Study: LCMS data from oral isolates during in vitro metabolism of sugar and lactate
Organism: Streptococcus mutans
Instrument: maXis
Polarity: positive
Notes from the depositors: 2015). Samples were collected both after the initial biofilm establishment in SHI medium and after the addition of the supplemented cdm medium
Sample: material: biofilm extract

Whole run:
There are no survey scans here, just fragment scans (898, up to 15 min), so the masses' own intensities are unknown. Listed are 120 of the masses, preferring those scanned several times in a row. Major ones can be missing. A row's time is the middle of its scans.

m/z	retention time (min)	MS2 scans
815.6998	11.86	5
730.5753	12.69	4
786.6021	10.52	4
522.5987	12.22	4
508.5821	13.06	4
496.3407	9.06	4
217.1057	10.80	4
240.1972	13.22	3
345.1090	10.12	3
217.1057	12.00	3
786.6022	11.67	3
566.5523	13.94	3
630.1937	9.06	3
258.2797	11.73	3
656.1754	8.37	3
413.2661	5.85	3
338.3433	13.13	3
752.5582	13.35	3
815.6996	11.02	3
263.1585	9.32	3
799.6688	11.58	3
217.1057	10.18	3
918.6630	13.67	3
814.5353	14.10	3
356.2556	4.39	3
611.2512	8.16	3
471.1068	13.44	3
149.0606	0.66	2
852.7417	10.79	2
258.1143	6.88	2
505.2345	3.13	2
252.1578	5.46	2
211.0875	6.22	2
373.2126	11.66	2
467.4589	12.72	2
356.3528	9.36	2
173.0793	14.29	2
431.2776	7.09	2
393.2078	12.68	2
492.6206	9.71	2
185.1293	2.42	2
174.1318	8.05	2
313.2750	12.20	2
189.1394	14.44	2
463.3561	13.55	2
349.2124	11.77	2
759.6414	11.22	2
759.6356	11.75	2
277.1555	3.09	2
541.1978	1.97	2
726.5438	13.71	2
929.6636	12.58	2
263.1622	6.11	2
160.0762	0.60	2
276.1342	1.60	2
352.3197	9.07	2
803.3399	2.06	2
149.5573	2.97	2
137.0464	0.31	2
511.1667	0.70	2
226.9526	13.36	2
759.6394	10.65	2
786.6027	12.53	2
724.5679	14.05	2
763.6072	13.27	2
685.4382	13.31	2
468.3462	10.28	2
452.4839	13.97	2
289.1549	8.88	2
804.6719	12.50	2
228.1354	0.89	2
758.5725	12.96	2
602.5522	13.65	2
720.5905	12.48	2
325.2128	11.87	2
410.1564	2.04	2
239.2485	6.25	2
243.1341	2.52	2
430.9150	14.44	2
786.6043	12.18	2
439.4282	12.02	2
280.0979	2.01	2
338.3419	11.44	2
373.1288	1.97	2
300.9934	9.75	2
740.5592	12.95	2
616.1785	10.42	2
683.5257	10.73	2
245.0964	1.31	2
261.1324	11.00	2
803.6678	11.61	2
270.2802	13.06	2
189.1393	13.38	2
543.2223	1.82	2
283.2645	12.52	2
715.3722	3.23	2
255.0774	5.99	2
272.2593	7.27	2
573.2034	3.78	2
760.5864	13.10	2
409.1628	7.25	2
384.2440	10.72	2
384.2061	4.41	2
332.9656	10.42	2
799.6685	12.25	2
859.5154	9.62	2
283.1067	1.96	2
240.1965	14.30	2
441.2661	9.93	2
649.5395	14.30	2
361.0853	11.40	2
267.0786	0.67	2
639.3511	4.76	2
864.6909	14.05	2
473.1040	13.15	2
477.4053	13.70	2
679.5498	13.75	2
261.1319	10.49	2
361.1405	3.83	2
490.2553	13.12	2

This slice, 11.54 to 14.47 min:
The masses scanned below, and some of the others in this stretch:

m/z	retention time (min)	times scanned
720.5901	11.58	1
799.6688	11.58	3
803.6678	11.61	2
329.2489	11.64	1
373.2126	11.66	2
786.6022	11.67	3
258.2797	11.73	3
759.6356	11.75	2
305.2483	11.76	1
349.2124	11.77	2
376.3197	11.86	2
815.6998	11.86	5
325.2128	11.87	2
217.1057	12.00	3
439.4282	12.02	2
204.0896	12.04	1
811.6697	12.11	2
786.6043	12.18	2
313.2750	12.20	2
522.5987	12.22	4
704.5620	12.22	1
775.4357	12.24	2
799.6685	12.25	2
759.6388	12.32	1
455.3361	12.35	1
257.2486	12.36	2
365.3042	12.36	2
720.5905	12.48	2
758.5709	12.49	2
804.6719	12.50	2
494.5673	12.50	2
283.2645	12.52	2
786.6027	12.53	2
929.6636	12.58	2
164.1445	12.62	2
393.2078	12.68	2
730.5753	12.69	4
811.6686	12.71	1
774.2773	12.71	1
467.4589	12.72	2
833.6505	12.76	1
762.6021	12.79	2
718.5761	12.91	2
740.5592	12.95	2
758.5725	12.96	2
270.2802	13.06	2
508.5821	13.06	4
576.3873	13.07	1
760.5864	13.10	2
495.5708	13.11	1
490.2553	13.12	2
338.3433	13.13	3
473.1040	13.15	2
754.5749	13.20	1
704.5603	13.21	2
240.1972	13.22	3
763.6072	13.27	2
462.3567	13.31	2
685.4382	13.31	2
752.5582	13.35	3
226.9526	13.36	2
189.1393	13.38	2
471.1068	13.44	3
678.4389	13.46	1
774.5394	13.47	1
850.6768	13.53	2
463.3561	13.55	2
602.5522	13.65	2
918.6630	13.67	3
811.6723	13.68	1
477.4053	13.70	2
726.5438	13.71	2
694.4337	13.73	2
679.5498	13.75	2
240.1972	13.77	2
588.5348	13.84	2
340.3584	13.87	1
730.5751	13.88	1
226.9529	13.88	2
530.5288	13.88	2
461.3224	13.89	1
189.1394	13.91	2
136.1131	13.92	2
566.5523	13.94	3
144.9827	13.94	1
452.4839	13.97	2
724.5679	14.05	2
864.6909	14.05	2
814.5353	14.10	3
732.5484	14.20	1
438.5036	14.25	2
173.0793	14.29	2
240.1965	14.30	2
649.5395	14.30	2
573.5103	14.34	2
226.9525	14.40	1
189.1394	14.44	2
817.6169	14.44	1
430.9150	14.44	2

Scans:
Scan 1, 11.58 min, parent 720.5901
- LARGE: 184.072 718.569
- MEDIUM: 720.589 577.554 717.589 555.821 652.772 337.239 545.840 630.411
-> Tentative composition C40H83NO7P+. This scan alone may not settle the call.

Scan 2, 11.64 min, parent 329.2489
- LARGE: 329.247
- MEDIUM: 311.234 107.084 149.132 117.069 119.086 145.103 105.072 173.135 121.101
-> Composition C22H33O2+; not identified further. Confidence 1.00.
Annotated peaks: 107.084: C8H11+ | 117.069: C9H9+ | 119.086: C9H11+ | 121.101: C9H13+ | 145.103: C11H13+ (loss of C11H20O2) | 149.132: C11H17+ (loss of C11H16O2) | 311.234: C22H31O+ (loss of H2O) | 329.247: precursor

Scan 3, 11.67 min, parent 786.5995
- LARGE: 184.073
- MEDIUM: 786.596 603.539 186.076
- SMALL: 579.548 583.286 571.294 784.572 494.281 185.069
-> phosphatidylcholine; PC 36:2; C44H84NO8P; [M+H]+.
Annotated peaks: 579.548: C41H71O+ | 786.596: precursor

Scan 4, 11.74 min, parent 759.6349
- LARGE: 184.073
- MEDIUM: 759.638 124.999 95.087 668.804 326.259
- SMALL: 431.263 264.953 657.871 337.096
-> Likely the lipid SM 38:1;O2 (C43H87N2O6P, [M+H]+). Confidence 0.75.
Annotated peaks: 95.087: C7H11+ | 759.638: precursor

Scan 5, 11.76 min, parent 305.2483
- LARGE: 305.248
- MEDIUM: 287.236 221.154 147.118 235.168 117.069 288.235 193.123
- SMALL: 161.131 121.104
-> Composition C20H33O2+; not identified further. Confidence 1.00.
Annotated peaks: 117.069: C9H9+ (loss of C11H24O2) | 147.118: C11H15+ (loss of C9H18O2) | 161.131: C12H17+ (loss of C8H16O2) | 193.123: C12H17O2+ (loss of C8H16) | 221.154: C14H21O2+ (loss of C6H12) | 235.168: C15H23O2+ (loss of C5H10) | 287.236: C20H31O+ (loss of H2O) | 305.248: precursor

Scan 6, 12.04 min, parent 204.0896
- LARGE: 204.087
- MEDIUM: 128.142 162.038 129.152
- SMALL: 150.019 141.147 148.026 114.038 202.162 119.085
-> Neutral losses: C4H8 to 148.026.

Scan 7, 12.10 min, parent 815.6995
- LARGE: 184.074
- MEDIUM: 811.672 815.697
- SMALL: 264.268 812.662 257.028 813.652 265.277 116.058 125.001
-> [M+H]+ of SM 42:1;O2, C47H95N2O6P (rule-based lipid annotation).
Annotated peaks: 125.001: C2H6O4P+ | 264.268: C18H34N+ | 815.697: precursor

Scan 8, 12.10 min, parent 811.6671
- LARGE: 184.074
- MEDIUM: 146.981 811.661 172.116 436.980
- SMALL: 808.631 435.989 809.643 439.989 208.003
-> Tentative composition C47H92N2O6P+. Confidence 0.58.

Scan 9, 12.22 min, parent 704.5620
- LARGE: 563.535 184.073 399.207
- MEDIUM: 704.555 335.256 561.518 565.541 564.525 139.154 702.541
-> Level 3: PC O-31:1 | C39H78NO7P | [M+H]+.
Annotated peaks: 184.073: C5H15NO4P+ | 335.256: C21H35O3+ | 563.535: C37H71O3+ (loss of C2H8NO4P) | 704.555: precursor

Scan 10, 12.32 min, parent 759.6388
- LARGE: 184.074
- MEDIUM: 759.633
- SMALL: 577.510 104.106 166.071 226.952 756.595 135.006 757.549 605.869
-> [M+H]+ of SM 38:1;O2, C43H87N2O6P (rule-based lipid annotation).
Annotated peaks: 104.106: C5H14NO+ | 759.633: precursor

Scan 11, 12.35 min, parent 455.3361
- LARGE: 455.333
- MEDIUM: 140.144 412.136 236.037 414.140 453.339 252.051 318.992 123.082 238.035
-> Low-mass fragments fit 140.144 C9H18N+, 123.082 C8H11O+.

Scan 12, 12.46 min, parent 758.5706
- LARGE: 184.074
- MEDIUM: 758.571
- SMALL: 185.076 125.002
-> [M+H]+ of PC 34:2, C42H80NO8P (rule-based lipid annotation).

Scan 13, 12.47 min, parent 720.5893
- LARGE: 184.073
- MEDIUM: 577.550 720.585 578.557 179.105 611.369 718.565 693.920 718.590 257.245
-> Tentative composition C40H83NO7P+. Confidence 0.78.
Annotated peaks: 179.105: C11H15O2+ | 184.073: C5H15NO4P+ | 257.245: C16H33O2+ | 720.585: precursor

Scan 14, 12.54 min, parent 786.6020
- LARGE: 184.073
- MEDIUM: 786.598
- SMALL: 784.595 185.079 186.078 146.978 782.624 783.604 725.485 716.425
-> Composition C44H85NO8P+; not identified further. Confidence 0.98. Class: Glycerophospholipids.

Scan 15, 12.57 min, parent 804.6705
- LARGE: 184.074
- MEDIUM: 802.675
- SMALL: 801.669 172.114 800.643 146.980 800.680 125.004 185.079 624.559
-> Tentative composition C45H92N2O7P+.

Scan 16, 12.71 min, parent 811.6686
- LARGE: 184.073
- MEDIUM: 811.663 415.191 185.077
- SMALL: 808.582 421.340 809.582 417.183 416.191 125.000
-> Fragments are those of a sphingomyelin. Mass fits SM 42:3;O2, C47H91N2O6P, as [M+H]+.

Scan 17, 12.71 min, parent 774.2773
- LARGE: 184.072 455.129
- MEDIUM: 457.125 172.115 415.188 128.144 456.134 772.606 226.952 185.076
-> Low-mass fragments fit 128.144 C8H18N+.

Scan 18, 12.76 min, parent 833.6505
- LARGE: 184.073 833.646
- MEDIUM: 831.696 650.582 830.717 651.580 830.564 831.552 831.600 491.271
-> Tentative composition C47H91N2NaO6P+. This ion alone may not settle the call. Confidence 0.81.

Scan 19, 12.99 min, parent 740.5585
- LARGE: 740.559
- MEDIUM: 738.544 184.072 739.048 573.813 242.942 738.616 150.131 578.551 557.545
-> [M+H]+ of PC O-34:4, C42H78NO7P (rule-based lipid annotation).
Annotated peaks: 184.072: C5H15NO4P+ | 578.551: C37H72NO3+ (loss of C5H7O4P) | 740.559: precursor

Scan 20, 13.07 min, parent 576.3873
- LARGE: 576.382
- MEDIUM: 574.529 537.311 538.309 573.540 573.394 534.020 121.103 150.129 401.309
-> Low-mass fragments fit 150.129 C10H16N+, 121.103 C9H13+.

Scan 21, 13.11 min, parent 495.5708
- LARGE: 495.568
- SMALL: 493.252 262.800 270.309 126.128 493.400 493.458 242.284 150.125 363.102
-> Tentative composition C34H72N+. The selected precursor is its M+1 isotope peak.

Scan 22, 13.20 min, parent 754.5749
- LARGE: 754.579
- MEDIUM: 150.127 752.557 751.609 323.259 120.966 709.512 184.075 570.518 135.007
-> Tentative composition C41H82NNaO7P+. This ion alone may not settle the call. Confidence 0.69.
Annotated peaks: 150.127: C10H16N+ | 709.512: C39H75NaO7P+ (loss of C2H7N) | 754.579: precursor

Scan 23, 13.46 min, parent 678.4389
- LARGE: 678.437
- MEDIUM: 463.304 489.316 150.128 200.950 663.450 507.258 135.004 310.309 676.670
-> Low-mass fragments fit 150.128 C10H16N+.

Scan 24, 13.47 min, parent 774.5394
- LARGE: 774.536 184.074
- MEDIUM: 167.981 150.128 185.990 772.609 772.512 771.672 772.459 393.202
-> Low-mass fragments fit 150.128 C10H16N+.

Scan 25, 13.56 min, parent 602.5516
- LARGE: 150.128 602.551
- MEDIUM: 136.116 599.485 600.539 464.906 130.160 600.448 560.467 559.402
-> Low-mass fragments fit 150.128 C10H16N+, 130.160 C8H20N+. Formula candidates: C39H72NO3+ 0.22.

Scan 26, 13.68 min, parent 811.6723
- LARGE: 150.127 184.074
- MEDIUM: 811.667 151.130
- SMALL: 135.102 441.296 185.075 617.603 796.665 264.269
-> Ion C47H92N2O6P+, likely [M+H]+ of C47H91N2O6P; structure open. Confidence 0.75.
Annotated peaks: 135.102: C6H15O3+ | 150.127: C10H16N+ | 264.269: C18H34N+ | 811.667: precursor

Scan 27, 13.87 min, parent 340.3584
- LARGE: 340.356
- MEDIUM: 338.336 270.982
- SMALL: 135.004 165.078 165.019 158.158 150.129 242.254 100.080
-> Tentative composition C22H46NO+. This scan alone may not settle the call.

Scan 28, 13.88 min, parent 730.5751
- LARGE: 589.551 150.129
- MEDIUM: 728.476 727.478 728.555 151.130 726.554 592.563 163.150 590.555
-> Tentative composition C41H81NO7P+. This scan alone may not settle the call.

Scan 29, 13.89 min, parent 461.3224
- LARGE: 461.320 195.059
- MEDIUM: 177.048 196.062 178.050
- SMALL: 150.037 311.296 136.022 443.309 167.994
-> Ion C27H45N2O2S+, likely [M+H]+ of C27H44N2O2S; structure open. Confidence 0.87.
Candidates for C27H44N2O2S [M+H]+, with the chance of each: CCCCCCCCCCCCCCCCCC(=O)OCCNc1nc2ccccc2s1 (in silico), p=0.14 | not listed, p=0.86
Annotated peaks: 136.022: C7H6NS+ | 150.037: C8H8NS+ | 177.048: C9H9N2S+ | 195.059: C9H11N2OS+ | 311.296: C20H39O2+ (loss of C7H6N2S) | 443.309: C27H43N2OS+ (loss of H2O) | 461.320: precursor

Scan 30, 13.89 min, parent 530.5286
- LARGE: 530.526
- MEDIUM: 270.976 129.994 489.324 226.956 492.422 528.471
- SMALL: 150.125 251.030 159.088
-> Tentative composition C34H69NNaO+. This ion alone may not settle the call.

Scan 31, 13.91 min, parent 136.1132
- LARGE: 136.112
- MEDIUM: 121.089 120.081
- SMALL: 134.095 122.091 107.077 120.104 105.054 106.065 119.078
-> Composition C9H14N+; not identified further. This scan alone may not settle the call. Confidence 0.90.
Annotated peaks: 106.065: C7H8N+ (loss of C2H6) | 120.081: C8H10N+ (loss of CH4) | 136.112: precursor

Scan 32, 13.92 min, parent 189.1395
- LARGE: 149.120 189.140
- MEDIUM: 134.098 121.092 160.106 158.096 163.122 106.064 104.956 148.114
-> Ion C12H17N2+, likely [M+H]+ of C12H16N2; structure open. Confidence 0.87.
Candidates for C12H16N2 [M+H]+, with the chance of each: Ipidacrine, Nc1c2c(nc3c1CCC3)CCCC2, p=0.25 | 2-(2,3,5,6-tetramethylanilino)acetonitrile, Cc1cc(C)c(C)c(NCC#N)c1C, p=0.04 | N#CCC=C1NCCC2=C1CCCC2, p=0.04 | not listed, p=0.67
Annotated peaks: 106.064: C7H8N+ (loss of C5H9N) | 134.098: C9H12N+ (loss of C3H5N) | 158.096: C11H12N+ (loss of CH5N) | 163.122: C10H15N2+ (loss of C2H2)

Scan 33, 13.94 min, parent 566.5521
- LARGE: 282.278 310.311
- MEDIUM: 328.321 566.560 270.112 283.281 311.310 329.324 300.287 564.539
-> Tentative composition C36H72NO3+. Confidence 0.81.
Annotated peaks: 282.278: C18H36NO+ | 300.287: C18H38NO2+ | 310.311: C20H40NO+ | 328.321: C20H42NO2+

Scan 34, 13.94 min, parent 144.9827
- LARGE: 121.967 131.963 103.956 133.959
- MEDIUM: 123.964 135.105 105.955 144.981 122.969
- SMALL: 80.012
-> Reads as inorganic or metal-containing ion. Confidence 0.80.

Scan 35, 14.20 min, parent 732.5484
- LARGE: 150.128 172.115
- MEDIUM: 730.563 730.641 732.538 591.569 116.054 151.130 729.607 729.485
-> Low-mass fragments fit 150.128 C10H16N+.

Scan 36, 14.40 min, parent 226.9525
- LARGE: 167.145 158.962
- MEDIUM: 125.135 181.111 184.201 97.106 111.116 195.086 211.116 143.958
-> Not annotated.

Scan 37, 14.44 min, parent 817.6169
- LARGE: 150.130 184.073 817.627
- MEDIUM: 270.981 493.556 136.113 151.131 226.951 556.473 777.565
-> Low-mass fragments fit 136.113 C9H14N+.

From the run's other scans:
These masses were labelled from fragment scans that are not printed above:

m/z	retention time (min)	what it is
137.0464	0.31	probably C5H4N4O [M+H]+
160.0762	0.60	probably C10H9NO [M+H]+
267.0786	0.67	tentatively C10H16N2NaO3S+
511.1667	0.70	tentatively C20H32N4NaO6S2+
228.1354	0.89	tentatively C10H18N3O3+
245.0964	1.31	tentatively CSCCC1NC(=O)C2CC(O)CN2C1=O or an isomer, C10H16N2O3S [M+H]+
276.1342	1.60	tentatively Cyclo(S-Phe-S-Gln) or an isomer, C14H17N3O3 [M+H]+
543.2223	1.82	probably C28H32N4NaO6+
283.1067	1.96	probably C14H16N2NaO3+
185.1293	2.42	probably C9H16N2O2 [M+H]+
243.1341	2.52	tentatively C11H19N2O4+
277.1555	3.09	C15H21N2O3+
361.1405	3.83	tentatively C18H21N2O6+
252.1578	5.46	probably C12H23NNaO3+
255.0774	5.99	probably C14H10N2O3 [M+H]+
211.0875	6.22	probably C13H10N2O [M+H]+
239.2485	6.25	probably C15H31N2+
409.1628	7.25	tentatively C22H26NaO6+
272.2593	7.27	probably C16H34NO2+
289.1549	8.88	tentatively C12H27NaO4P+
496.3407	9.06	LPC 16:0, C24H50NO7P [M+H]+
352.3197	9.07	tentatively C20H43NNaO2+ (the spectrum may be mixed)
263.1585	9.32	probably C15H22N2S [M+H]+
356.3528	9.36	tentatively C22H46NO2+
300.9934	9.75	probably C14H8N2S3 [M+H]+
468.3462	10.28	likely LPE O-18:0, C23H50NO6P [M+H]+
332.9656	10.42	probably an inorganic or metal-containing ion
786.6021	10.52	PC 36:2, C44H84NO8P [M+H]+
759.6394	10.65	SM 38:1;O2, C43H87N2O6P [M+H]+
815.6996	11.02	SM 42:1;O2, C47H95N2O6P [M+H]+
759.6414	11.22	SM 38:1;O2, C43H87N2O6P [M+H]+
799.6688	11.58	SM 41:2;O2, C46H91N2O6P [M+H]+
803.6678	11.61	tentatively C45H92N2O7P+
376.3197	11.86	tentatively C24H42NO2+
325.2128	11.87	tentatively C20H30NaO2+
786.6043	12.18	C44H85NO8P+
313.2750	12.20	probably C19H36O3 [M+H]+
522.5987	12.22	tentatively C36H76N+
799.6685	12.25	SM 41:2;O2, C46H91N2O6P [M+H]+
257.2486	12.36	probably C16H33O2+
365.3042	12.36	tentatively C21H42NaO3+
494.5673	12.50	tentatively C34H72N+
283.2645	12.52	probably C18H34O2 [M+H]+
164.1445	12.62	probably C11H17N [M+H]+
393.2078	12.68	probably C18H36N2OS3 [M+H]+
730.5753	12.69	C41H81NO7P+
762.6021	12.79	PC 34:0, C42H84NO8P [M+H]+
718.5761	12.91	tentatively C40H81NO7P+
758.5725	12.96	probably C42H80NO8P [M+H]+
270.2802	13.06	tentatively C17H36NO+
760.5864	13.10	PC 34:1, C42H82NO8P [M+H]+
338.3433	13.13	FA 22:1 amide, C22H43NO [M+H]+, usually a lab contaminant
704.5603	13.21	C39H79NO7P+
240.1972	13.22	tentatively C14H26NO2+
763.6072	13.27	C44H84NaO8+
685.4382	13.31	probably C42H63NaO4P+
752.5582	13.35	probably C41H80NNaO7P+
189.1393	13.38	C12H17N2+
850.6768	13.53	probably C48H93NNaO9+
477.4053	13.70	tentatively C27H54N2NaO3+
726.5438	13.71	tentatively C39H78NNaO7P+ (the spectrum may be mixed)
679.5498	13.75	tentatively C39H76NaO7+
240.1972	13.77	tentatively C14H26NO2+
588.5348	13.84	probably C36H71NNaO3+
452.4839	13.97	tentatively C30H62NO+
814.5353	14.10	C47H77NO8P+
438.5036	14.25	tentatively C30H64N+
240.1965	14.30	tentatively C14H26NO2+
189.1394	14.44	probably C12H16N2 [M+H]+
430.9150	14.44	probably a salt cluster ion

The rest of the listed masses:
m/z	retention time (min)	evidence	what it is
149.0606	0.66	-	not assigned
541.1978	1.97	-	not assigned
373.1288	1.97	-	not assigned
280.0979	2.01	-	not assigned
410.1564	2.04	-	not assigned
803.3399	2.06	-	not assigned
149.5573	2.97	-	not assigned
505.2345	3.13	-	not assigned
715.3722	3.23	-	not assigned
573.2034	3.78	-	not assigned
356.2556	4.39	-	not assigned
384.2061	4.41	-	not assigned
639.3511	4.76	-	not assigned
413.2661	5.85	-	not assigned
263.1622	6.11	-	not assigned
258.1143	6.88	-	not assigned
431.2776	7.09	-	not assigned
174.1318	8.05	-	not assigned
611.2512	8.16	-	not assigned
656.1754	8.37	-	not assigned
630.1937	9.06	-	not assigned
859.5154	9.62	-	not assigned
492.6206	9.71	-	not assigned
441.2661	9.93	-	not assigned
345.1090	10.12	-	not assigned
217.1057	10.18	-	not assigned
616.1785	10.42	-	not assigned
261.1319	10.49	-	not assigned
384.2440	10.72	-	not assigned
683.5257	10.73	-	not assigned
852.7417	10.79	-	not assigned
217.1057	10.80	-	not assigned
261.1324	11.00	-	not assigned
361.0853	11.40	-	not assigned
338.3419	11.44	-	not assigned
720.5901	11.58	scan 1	tentatively C40H83NO7P+
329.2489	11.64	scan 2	C22H33O2+
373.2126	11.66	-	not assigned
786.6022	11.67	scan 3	PC 36:2, C44H84NO8P [M+H]+
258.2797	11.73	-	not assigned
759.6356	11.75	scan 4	likely SM 38:1;O2, C43H87N2O6P [M+H]+
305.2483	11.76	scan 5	C20H33O2+
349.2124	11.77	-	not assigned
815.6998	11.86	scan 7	SM 42:1;O2, C47H95N2O6P [M+H]+
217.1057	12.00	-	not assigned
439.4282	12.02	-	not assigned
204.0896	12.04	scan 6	not assigned
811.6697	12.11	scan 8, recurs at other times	tentatively C47H92N2O6P+ (perhaps background, or a peak's tail)
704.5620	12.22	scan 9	PC O-31:1, C39H78NO7P [M+H]+
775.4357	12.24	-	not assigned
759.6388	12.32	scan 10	SM 38:1;O2, C43H87N2O6P [M+H]+
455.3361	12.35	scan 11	not assigned
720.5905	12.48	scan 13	tentatively C40H83NO7P+
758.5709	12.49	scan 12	PC 34:2, C42H80NO8P [M+H]+
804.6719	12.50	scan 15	perhaps an isotope peak of C45H92N2O7P+
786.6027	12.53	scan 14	C44H85NO8P+
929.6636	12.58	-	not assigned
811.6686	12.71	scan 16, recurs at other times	SM 42:3;O2, C47H91N2O6P [M+H]+ (perhaps background, or a peak's tail)
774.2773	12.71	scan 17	not assigned
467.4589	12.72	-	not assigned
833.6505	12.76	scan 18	tentatively C47H91N2NaO6P+
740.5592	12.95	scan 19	PC O-34:4, C42H78NO7P [M+H]+
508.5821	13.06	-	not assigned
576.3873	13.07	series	likely an ethoxylated polymer, one of a series 44.026 Da apart in neutral mass
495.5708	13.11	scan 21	perhaps an isotope peak of C34H72N+
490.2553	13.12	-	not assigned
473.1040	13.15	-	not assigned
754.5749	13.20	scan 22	tentatively C41H82NNaO7P+
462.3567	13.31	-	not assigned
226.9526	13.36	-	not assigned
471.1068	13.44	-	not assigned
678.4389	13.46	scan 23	not assigned
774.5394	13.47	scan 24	not assigned
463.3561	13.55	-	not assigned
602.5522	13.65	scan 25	not assigned
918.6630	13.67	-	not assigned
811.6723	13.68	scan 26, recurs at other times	probably C47H91N2O6P [M+H]+ (perhaps background, or a peak's tail)
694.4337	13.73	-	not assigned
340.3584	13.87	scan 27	tentatively C22H46NO+
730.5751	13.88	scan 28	tentatively C41H81NO7P+
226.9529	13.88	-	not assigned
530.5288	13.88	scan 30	tentatively C34H69NNaO+
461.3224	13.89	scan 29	probably C27H44N2O2S [M+H]+
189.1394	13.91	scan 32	probably C12H16N2 [M+H]+
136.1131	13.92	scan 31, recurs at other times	probably C9H14N+ (perhaps background, or a peak's tail)
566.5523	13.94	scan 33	tentatively C36H72NO3+
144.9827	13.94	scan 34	probably an inorganic or metal-containing ion
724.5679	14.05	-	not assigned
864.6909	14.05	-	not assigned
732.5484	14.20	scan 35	not assigned
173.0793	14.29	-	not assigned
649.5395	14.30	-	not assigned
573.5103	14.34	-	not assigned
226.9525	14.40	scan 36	not assigned
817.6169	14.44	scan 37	not assigned